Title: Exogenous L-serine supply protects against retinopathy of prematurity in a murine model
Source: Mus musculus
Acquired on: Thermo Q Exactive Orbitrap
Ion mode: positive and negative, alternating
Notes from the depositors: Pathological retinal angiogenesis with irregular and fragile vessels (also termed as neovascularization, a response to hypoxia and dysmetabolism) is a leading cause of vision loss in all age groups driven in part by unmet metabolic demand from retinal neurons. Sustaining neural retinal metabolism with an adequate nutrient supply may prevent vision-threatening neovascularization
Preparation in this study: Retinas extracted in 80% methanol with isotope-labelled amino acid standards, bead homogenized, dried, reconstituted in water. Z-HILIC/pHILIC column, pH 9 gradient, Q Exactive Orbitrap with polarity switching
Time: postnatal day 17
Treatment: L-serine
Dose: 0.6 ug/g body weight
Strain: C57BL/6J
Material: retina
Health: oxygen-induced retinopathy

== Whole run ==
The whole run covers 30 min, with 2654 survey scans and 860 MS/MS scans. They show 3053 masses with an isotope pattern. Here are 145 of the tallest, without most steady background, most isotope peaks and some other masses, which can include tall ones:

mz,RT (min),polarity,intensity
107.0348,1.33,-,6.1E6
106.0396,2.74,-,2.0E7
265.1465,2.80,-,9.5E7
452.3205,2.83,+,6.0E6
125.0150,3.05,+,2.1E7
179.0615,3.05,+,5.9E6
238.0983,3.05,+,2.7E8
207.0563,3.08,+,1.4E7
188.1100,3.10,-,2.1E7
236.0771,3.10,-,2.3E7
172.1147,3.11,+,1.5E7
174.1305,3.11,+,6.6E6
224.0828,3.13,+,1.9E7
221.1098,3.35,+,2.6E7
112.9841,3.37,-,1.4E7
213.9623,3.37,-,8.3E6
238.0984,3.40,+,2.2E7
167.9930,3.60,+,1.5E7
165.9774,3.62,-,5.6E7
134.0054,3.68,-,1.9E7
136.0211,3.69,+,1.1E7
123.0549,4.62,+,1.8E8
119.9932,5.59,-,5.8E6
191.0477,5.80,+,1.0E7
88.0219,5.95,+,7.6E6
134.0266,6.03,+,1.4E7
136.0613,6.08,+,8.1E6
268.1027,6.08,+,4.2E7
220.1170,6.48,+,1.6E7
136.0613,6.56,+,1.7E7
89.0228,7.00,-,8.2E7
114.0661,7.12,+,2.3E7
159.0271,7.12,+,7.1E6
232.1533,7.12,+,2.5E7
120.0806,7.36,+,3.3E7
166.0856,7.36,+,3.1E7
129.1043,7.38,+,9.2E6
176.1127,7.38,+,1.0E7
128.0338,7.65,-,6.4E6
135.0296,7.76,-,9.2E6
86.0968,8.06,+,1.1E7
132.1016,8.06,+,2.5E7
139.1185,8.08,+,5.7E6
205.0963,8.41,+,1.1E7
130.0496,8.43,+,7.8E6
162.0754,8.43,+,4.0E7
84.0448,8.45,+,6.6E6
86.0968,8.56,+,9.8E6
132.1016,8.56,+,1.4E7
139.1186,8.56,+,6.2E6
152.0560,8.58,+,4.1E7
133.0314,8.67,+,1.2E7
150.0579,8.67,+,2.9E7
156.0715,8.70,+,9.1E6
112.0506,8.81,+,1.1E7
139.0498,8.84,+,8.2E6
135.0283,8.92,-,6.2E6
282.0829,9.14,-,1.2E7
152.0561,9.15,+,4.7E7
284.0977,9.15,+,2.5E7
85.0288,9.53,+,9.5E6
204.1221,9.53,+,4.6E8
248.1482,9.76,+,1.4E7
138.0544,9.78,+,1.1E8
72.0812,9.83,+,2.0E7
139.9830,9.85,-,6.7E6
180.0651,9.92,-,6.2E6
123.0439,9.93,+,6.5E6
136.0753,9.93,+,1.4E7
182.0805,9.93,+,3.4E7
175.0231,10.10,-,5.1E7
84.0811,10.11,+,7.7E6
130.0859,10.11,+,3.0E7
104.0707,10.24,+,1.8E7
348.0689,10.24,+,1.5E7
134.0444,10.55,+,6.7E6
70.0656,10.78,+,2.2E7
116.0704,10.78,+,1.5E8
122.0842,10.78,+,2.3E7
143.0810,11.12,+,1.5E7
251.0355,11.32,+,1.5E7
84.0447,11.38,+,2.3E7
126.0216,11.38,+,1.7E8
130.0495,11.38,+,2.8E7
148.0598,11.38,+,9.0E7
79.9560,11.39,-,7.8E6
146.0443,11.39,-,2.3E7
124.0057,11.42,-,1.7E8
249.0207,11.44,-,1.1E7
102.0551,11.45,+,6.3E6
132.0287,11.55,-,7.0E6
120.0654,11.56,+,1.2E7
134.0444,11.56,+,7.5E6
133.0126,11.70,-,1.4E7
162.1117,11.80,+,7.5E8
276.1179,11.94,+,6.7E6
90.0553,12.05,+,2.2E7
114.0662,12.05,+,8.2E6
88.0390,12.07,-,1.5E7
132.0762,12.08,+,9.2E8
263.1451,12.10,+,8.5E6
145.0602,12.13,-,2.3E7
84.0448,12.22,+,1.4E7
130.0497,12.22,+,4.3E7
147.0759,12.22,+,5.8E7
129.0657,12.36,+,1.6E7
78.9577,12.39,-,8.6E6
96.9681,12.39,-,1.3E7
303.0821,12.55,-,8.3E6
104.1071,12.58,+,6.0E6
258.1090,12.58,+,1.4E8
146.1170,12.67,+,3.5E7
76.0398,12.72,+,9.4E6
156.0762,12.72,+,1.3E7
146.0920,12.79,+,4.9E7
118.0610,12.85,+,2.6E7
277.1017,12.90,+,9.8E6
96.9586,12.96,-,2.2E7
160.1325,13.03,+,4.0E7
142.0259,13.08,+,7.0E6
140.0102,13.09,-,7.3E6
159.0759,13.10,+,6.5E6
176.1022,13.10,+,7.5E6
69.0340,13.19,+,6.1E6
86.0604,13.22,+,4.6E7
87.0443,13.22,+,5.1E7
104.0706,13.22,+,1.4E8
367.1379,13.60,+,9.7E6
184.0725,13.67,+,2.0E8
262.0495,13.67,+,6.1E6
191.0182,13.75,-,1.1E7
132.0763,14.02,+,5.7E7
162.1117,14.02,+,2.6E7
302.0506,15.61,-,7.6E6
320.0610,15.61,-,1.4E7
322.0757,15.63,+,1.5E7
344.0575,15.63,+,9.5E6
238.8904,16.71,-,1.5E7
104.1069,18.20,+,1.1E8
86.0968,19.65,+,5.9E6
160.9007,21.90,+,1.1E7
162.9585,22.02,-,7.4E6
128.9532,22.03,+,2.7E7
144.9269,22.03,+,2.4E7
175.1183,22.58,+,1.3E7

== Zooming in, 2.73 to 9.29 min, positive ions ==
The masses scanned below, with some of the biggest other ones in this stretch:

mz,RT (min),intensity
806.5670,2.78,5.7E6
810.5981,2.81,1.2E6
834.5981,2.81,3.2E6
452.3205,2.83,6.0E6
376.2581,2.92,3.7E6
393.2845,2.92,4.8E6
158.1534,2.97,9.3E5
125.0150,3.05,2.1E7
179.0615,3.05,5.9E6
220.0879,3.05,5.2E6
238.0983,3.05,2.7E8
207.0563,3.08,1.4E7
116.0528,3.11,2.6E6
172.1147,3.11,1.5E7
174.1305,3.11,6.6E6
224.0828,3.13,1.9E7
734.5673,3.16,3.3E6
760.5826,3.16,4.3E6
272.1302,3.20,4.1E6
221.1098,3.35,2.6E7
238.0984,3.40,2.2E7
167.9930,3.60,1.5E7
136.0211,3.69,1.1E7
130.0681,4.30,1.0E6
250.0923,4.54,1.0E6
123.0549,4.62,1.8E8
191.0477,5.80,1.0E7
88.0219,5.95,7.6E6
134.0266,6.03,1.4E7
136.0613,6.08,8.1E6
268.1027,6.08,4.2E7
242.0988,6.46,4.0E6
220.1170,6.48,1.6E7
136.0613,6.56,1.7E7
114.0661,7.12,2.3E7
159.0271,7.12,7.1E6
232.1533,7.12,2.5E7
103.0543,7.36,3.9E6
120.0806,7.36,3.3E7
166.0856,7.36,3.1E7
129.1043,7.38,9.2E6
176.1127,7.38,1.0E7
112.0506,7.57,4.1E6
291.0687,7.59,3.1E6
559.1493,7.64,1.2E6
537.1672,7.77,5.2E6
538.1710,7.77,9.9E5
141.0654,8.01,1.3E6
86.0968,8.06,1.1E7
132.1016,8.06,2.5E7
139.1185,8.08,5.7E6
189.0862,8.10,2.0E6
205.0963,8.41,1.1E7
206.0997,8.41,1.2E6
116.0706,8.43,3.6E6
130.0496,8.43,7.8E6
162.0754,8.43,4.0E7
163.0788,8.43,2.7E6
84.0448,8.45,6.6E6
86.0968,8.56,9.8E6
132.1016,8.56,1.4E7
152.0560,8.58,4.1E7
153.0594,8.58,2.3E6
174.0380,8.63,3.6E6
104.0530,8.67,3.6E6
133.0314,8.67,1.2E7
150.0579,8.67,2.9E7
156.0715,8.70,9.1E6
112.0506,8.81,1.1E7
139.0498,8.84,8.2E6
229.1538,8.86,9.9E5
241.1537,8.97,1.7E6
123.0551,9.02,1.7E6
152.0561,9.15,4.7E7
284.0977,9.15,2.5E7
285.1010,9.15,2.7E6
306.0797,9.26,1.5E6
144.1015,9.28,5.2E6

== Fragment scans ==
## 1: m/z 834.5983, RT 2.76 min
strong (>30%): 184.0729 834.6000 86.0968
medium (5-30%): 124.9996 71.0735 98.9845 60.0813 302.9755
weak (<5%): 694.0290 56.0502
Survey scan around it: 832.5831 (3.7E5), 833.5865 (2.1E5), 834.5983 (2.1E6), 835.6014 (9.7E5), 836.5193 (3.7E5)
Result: [M+H]+ of PC 40:6, C48H84NO8P (rule-based lipid annotation).
Peaks:
  56.0502 C3H6N+
  60.0813 C3H10N+
  86.0968 C5H12N+
  98.9845 H4O4P+
  124.9996 C2H6O4P+
  184.0729 C5H15NO4P+
  834.6000 precursor

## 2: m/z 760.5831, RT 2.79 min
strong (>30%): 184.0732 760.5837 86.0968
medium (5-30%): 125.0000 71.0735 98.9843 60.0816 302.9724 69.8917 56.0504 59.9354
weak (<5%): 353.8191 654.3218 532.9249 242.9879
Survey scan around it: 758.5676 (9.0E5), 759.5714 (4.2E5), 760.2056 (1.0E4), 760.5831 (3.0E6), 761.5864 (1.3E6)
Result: [M+H]+ of PC 34:1, C42H82NO8P (rule-based lipid annotation). Sum composition; the individual chains are not resolved.
Peaks:
  56.0504 C3H6N+
  60.0816 C3H10N+
  86.0968 C5H12N+
  98.9843 H4O4P+
  125.0000 C2H6O4P+
  184.0732 C5H15NO4P+
  760.5837 precursor

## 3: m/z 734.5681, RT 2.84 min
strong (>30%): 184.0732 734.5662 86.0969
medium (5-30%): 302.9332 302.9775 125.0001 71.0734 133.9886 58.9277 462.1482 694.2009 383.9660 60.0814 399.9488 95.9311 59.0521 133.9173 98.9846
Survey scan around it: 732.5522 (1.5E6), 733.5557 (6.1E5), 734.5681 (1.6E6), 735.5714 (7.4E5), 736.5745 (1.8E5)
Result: Level 3: PC 32:0 | C40H80NO8P | [M+H]+.
Peaks:
  60.0814 C3H10N+
  86.0969 C5H12N+
  98.9846 H4O4P+
  125.0001 C2H6O4P+
  184.0732 C5H15NO4P+
  734.5662 precursor

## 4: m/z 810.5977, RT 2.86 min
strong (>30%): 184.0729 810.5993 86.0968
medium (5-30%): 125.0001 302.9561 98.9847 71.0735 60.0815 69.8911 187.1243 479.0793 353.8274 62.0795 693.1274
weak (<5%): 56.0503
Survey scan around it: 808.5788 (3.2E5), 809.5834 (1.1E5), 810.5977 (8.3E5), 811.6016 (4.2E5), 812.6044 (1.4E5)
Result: PC 38:4, C46H84NO8P, [M+H]+; phosphatidylcholine by its class-specific fragments.
Peaks:
  56.0503 C3H6N+
  60.0815 C3H10N+
  86.0968 C5H12N+
  98.9847 H4O4P+
  125.0001 C2H6O4P+
  184.0729 C5H15NO4P+
  810.5993 precursor

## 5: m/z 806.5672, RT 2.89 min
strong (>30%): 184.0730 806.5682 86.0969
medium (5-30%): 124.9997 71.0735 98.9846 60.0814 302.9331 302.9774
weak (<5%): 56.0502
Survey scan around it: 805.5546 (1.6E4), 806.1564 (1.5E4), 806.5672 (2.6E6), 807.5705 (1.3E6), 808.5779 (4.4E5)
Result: Level 3: PC 38:6 | C46H80NO8P | [M+H]+.
Peaks:
  56.0502 C3H6N+
  60.0814 C3H10N+
  86.0969 C5H12N+
  98.9846 H4O4P+
  124.9997 C2H6O4P+
  184.0730 C5H15NO4P+
  806.5682 precursor

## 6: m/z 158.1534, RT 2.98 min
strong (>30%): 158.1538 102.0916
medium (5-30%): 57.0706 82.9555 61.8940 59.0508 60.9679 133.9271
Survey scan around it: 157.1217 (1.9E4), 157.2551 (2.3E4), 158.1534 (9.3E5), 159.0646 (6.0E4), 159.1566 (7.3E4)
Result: Best ion formula, uncertain: C9H20NO+.

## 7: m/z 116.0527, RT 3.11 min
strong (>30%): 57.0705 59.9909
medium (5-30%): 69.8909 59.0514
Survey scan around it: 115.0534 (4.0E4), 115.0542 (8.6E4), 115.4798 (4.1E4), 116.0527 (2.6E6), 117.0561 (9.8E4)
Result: Best ion formula, uncertain: C5H10NS+. Estimated probability 0.55.
Peaks:
  57.0705 C4H9+
  59.9909 CH2NS+
Chance of each structure for C5H9NS [M+H]+:
  Isobutyl isothiocyanate, CC(C)CN=C=S (0.35)
  Butyl isothiocyanate, CCCCN=C=S (0.08)
  2-isothiocyanatobutane, CCC(C)N=C=S (0.03)
  other (0.54)

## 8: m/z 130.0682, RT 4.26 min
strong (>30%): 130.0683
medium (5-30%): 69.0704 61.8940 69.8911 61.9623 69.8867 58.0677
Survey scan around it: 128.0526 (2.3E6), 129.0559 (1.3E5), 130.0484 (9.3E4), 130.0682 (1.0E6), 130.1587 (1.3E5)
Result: Best ion formula, uncertain: C6H12NS+.

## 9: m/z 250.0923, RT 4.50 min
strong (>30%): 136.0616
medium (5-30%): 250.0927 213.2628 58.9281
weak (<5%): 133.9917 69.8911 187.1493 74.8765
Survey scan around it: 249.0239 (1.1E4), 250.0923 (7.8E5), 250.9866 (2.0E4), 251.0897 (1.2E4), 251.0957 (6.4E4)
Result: No formula scored well. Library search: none.

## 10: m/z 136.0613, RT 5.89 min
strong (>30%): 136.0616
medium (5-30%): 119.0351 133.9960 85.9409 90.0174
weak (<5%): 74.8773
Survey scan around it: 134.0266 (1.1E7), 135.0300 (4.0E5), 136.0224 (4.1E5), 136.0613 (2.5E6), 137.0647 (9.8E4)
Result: Composition C5H6N5+; not identified further.

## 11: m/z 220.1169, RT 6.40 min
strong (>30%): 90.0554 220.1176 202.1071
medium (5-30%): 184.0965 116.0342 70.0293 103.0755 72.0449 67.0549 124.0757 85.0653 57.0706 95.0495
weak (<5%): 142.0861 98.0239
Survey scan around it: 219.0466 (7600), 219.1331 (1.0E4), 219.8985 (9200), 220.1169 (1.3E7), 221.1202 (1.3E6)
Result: Neutral formula C9H17NO5 ([M+H]+); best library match pantothenic acid, SMILES CC(C)(CO)C(O)C(=O)NCCC(=O)O. Belongs to Organic oxygen compounds > Organooxygen compounds.
Peaks:
  57.0706 C4H9+
  67.0549 C5H7+
  70.0293 C3H4NO+
  72.0449 C3H6NO+
  85.0653 C5H9O+
  90.0554 C3H8NO2+
  95.0495 C6H7O+
  98.0239 C4H4NO2+
  103.0755 C5H11O2+ (*C(O)C(C)(C)CO)
  116.0342 C4H6NO3+ (*C(=O)NCCC(=O)O)
  124.0757 C7H10NO+
  142.0861 C7H12NO2+
  184.0965 C9H14NO3+
  202.1071 C9H16NO4+
  220.1176 precursor

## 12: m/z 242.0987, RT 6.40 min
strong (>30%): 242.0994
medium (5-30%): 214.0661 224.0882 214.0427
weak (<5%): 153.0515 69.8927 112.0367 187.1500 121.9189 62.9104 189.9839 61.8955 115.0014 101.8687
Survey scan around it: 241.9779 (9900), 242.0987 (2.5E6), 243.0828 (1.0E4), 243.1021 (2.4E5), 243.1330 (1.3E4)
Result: Appears at about the same time as scan 11, and the two masses fit one molecule, C9H17NO5, as [M+H]+ there and [M+Na]+ here. The ion is then C9H17NNaO5+.

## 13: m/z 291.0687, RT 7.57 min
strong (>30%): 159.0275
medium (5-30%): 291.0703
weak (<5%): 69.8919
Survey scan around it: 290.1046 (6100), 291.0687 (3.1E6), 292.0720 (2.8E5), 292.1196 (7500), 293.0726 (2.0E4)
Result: [M+Na]+ of C10H12N4O5; best candidate, uncertain: Inosine, O=c1nc[nH]c2c1ncn2C1OC(CO)C(O)C1O. Estimated probability 0.55.
Peaks:
  159.0275 C5H4N4NaO+
  291.0703 precursor
Chance of each structure for C10H12N4O5 [M+Na]+:
  Inosine, O=c1nc[nH]c2c1ncn2C1OC(CO)C(O)C1O (0.55)
  other (0.45)

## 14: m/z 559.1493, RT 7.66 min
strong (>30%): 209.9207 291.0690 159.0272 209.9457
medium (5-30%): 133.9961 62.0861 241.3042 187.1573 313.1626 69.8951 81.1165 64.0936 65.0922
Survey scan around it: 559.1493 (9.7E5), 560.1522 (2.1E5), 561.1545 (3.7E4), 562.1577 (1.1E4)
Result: Comes out with scan 13, and the two masses fit one molecule, C10H12N4O5, as [M+Na]+ there and [2M+Na]+ here. So this ion is probably C20H24N8NaO10+.

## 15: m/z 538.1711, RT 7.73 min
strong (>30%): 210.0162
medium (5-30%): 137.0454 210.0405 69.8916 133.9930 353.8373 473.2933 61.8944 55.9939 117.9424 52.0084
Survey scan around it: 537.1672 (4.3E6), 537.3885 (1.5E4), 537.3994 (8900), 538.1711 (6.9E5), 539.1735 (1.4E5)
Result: Best ion formula, uncertain: C20H25N8O10+. What was isolated is the M+1 isotope of that ion. Estimated probability 0.78.

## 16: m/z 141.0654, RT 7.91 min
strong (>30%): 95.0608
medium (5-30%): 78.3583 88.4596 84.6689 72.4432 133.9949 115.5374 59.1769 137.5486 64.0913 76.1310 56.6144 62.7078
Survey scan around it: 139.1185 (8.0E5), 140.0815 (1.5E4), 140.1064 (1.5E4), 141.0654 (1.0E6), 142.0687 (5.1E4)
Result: Ion C6H9N2O2+, likely [M+H]+ of C6H8N2O2; structure open. Estimated probability 0.87.
Peaks:
  95.0608 C5H7N2+
Chance of each structure for C6H8N2O2 [M+H]+:
  Methylimidazoleacetic acid, Cn1cnc(CC(=O)O)c1 (0.32)
  other (0.68)

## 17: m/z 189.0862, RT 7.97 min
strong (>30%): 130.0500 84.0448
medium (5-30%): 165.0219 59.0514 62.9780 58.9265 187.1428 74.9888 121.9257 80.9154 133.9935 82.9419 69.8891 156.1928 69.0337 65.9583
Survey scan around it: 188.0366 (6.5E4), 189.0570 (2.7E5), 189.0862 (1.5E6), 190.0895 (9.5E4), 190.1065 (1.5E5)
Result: No formula scored well. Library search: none.

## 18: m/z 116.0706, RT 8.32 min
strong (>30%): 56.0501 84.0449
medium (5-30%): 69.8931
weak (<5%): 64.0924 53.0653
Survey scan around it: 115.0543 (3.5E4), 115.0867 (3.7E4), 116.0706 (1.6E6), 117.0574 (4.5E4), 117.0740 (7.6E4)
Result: Composition C5H10NO2+; not identified further. May be an in-source fragment. Estimated probability 0.98.
Peaks:
  56.0501 C3H6N+
  84.0449 C4H6NO+

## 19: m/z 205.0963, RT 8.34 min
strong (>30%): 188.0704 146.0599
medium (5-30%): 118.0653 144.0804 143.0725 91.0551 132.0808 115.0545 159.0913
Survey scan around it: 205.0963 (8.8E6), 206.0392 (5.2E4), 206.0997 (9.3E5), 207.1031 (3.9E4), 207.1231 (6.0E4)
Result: Neutral formula C11H12N2O2 ([M+H]+); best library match Tryptophan, SMILES NC(Cc1c[nH]c2ccccc12)C(=O)O. Stereochemistry is not determined. (Organoheterocyclic compounds / Indoles and derivatives).
Peaks:
  91.0551 C7H7+
  115.0545 C9H7+
  118.0653 C8H8N+ (*c1c[nH]c2ccccc12)
  132.0808 C9H10N+ (*Cc1c[nH]c2ccccc12)
  144.0804 C10H10N+
  146.0599 C9H8NO+
  159.0913 C10H11N2+ tryptophan immonium
  188.0704 C11H10NO2+

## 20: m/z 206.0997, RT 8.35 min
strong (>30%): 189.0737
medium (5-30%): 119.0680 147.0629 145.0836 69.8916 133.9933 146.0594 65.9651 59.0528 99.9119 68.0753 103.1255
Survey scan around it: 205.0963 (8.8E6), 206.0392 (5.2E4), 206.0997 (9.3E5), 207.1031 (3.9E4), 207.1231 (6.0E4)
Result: Composition C11H13N2O2+; not identified further. What was isolated is the M+1 isotope of that ion.

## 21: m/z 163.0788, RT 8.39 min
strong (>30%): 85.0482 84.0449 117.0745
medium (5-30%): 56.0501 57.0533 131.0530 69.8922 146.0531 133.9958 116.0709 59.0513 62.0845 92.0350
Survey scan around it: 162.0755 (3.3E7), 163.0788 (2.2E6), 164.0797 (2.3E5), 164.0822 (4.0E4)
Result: Composition C6H12NO4+; not identified further. What was isolated is the M+1 isotope of that ion.

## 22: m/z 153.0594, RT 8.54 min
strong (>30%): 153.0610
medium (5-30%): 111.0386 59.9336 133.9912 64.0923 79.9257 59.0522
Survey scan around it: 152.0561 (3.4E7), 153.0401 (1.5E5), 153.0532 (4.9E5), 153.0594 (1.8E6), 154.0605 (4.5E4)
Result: Best ion formula, uncertain: C5H6N5O+. What was isolated is the M+1 isotope of that ion.

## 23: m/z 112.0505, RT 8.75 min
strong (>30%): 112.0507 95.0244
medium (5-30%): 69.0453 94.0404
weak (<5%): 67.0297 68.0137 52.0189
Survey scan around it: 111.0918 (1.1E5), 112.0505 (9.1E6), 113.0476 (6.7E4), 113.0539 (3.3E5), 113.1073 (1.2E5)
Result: [M+H]+ of Cytosine (C4H5N3O); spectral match. N=c1ccnc(O)[nH]1. Class: Diazines.
Peaks:
  67.0297 C3H3N2+
  68.0137 C3H2NO+
  69.0453 C3H5N2+
  94.0404 C4H4N3+
  95.0244 C4H3N2O+
  112.0507 precursor

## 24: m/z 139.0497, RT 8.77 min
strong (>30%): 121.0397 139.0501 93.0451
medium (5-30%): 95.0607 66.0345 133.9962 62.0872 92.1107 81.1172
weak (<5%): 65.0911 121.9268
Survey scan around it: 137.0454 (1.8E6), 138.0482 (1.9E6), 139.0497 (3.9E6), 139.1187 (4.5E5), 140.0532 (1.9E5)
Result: [M+H]+ of C6H6N2O2, probably Urocanic acid, O=C(O)C=Cc1cnc[nH]1. Estimated probability 0.78. Class: Azoles.
Peaks:
  66.0345 C4H4N+
  93.0451 C5H5N2+
  95.0607 C5H7N2+
  121.0397 C6H5N2O+
  139.0501 precursor
Chance of each structure for C6H6N2O2 [M+H]+:
  Urocanic acid, O=C(O)C=Cc1cnc[nH]1 (0.78)
  other (0.22)

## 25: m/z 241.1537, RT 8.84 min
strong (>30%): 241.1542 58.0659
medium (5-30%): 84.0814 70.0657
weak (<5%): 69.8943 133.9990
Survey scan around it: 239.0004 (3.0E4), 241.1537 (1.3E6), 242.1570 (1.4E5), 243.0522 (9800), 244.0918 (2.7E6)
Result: Composition C12H21N2O3+; not identified further. Estimated probability 0.99.
Peaks:
  58.0659 C3H8N+
  70.0657 C4H8N+
  84.0814 C5H10N+
  241.1542 precursor

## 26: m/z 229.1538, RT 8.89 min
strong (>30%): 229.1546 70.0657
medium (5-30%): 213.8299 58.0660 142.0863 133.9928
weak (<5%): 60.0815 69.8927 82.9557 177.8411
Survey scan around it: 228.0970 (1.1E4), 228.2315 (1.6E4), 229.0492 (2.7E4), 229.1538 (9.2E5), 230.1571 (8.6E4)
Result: Best ion formula, uncertain: C11H21N2O3+. Estimated probability 0.79.
Peaks:
  58.0660 C3H8N+
  60.0815 C3H10N+
  70.0657 C4H8N+
  142.0863 C7H12NO2+
  229.1546 precursor

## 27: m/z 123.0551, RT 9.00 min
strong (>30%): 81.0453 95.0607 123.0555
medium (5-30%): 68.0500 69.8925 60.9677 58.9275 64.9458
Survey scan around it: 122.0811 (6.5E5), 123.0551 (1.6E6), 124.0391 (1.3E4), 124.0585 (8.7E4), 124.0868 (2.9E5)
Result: [M+H-H2O]+ of C6H8N2O2, probably imidazole propionate, O=C(O)CCc1c[nH]cn1. Estimated probability 0.80. Class: Azoles.
Peaks:
  68.0500 C4H6N+
  81.0453 C4H5N2+
  95.0607 C5H7N2+
  123.0555 precursor
Chance of each structure for C6H8N2O2 [M+H-H2O]+:
  imidazole propionate, O=C(O)CCc1c[nH]cn1 (0.80)
  other (0.20)

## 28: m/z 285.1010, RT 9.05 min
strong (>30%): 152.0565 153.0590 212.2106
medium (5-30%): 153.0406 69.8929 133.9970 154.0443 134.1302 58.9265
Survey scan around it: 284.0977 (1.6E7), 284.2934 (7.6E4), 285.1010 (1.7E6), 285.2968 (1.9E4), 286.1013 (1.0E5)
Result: Composition C10H14N5O5+; not identified further. What was isolated is the M+1 isotope of that ion.

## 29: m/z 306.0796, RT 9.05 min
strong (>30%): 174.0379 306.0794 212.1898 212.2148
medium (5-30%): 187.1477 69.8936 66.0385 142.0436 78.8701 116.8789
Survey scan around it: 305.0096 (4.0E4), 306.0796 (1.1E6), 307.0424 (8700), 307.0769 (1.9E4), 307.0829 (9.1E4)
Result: Composition C10H13N5NaO5+; not identified further. Another ion of the same compound would help confirm this. Some main peaks are unassigned, so the spectrum may be mixed.

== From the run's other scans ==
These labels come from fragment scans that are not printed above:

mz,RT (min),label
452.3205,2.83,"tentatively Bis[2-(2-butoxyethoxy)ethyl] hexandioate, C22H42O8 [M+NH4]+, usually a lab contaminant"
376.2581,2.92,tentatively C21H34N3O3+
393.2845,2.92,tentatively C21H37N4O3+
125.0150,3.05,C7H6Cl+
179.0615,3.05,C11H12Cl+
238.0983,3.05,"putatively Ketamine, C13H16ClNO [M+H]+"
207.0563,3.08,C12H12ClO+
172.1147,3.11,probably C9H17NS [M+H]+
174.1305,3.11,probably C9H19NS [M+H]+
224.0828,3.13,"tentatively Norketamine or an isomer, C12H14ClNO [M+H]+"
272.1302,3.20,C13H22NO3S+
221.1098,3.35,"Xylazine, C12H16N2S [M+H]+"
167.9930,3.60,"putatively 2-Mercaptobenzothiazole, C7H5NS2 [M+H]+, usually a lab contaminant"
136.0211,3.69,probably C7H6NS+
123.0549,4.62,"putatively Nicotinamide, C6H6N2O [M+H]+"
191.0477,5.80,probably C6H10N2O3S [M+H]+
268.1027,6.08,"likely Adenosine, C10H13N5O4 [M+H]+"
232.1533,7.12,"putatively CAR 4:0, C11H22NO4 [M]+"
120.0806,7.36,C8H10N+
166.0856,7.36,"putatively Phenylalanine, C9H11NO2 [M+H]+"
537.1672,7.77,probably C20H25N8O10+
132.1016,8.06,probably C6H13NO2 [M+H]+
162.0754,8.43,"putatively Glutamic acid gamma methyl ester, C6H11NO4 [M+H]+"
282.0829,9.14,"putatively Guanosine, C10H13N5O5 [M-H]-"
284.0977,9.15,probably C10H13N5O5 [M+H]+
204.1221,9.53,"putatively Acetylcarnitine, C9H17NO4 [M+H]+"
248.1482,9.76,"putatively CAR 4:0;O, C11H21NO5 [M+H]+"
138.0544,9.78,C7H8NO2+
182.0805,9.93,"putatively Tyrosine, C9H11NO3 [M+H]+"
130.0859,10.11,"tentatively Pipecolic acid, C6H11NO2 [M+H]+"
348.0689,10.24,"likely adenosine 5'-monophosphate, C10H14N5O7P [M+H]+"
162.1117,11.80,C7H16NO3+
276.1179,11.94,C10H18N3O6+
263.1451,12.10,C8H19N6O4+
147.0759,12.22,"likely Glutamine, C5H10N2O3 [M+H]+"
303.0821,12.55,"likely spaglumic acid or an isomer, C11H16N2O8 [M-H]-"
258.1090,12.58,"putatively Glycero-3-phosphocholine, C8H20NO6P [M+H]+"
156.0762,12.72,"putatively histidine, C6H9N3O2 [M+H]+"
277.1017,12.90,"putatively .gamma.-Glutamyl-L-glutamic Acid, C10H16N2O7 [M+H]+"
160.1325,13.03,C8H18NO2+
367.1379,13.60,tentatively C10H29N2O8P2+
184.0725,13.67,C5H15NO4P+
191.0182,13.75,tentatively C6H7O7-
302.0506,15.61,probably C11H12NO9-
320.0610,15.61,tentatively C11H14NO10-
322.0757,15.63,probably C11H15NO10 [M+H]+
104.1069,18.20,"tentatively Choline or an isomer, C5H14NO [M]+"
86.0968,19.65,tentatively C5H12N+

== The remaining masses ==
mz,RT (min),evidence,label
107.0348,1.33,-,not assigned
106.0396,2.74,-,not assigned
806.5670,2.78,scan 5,"PC 38:6, C46H80NO8P [M+H]+"
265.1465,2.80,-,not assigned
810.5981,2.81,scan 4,"PC 38:4, C46H84NO8P [M+H]+"
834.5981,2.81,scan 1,"PC 40:6, C48H84NO8P [M+H]+"
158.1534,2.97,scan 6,tentatively C9H20NO+
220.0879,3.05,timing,probably [M+H-H2O]+ of the molecule that gives 238.0983 (putatively Ketamine)
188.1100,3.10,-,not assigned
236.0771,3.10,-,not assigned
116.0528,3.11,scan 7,tentatively C5H10NS+
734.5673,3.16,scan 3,"PC 32:0, C40H80NO8P [M+H]+"
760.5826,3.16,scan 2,"PC 34:1, C42H82NO8P [M+H]+"
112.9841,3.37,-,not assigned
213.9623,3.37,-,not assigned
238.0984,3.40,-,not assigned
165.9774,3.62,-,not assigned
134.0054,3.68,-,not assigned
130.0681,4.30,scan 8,tentatively C6H12NS+
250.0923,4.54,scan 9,not assigned
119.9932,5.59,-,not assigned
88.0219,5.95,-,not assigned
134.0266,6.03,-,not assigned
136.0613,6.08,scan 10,probably C5H6N5+
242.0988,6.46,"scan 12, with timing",probably [M+Na]+ of the molecule that gives 220.1170 (putatively pantothenic acid)
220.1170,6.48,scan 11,"putatively pantothenic acid, C9H17NO5 [M+H]+"
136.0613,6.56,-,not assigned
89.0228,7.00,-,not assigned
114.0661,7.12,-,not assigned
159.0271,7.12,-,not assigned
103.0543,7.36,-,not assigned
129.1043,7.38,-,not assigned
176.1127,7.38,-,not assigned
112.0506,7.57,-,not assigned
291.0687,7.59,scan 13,"tentatively Inosine, C10H12N4O5 [M+Na]+"
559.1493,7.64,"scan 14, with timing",probably [2M+Na]+ of the molecule that gives 291.0687 (tentatively Inosine)
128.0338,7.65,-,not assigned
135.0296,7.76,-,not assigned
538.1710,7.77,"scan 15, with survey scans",probably an isotope peak of 537.1672
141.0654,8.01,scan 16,probably C6H8N2O2 [M+H]+
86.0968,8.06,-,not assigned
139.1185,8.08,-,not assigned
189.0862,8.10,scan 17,not assigned
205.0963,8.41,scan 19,"putatively Tryptophan, C11H12N2O2 [M+H]+"
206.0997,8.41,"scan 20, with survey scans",probably an isotope peak of 205.0963
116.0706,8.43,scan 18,probably C5H10NO2+
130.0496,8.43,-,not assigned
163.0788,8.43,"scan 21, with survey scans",probably an isotope peak of 162.0754
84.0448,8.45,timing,probably an in-source fragment of the molecule that gives 116.0706 (C5H10NO2+)
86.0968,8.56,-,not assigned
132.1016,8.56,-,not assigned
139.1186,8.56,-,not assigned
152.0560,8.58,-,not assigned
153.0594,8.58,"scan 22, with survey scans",probably an isotope peak of 150.0579
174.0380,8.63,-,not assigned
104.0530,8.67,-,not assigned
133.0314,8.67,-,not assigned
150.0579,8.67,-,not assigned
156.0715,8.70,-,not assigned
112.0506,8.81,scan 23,"putatively Cytosine, C4H5N3O [M+H]+"
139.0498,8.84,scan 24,"likely Urocanic acid, C6H6N2O2 [M+H]+"
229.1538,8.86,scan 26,tentatively C11H21N2O3+
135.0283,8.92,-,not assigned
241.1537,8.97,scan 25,C12H21N2O3+
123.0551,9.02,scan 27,"likely imidazole propionate, C6H8N2O2 [M+H-H2O]+"
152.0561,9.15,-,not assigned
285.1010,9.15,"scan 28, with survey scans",probably an isotope peak of 284.0977
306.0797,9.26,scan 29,probably C10H13N5NaO5+ (the spectrum may be mixed)
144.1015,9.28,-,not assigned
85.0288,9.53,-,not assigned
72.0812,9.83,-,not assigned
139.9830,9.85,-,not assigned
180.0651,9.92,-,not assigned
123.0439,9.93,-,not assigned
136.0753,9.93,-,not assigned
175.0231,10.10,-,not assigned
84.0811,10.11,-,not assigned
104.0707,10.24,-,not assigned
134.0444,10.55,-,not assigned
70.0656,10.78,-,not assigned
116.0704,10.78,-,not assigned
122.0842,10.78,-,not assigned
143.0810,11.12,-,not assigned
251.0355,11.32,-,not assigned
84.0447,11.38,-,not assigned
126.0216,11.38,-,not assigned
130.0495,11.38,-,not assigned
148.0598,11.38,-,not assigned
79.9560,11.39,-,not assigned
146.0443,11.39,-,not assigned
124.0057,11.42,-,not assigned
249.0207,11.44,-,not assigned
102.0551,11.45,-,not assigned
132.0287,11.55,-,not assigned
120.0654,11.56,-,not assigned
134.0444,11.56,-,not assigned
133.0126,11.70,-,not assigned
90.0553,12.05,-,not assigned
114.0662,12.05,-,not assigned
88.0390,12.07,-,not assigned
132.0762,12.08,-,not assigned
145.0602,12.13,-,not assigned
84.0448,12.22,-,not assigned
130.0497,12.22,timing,probably [M+H-NH3]+ of the molecule that gives 147.0759 (likely Glutamine)
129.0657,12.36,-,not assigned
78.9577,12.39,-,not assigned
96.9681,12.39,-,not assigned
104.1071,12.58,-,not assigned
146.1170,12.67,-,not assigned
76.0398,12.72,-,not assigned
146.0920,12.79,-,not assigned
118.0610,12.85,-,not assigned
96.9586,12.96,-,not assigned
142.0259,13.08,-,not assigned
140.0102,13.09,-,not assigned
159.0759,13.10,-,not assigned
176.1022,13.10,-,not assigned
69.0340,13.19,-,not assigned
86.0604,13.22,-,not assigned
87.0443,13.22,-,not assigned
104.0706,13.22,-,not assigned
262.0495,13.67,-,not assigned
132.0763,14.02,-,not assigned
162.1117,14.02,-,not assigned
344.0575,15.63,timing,probably [M+Na]+ of the molecule that gives 322.0757 (C11H15NO10)
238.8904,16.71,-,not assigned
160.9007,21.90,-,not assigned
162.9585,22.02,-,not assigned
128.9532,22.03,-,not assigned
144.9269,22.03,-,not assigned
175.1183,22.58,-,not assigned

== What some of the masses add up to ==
- At 3.05 min, 2 masses probably come from one molecule, putatively Ketamine (C13H16ClNO): 238.0983 [M+H]+ and 220.0879 [M+H-H2O]+.
- At 6.48 min, 2 masses probably come from one molecule, putatively pantothenic acid (C9H17NO5): 220.1170 [M+H]+ and 242.0988 [M+Na]+.
- At 7.59 min, 2 masses probably come from one molecule, tentatively Inosine (C10H12N4O5): 291.0687 [M+Na]+ and 559.1493 [2M+Na]+.
- At 12.22 min, 2 masses probably come from one molecule, likely Glutamine (C5H10N2O3): 147.0759 [M+H]+ and 130.0497 [M+H-NH3]+.
- At 15.63 min, 2 masses probably come from one molecule, C11H15NO10: 322.0757 [M+H]+ and 344.0575 [M+Na]+.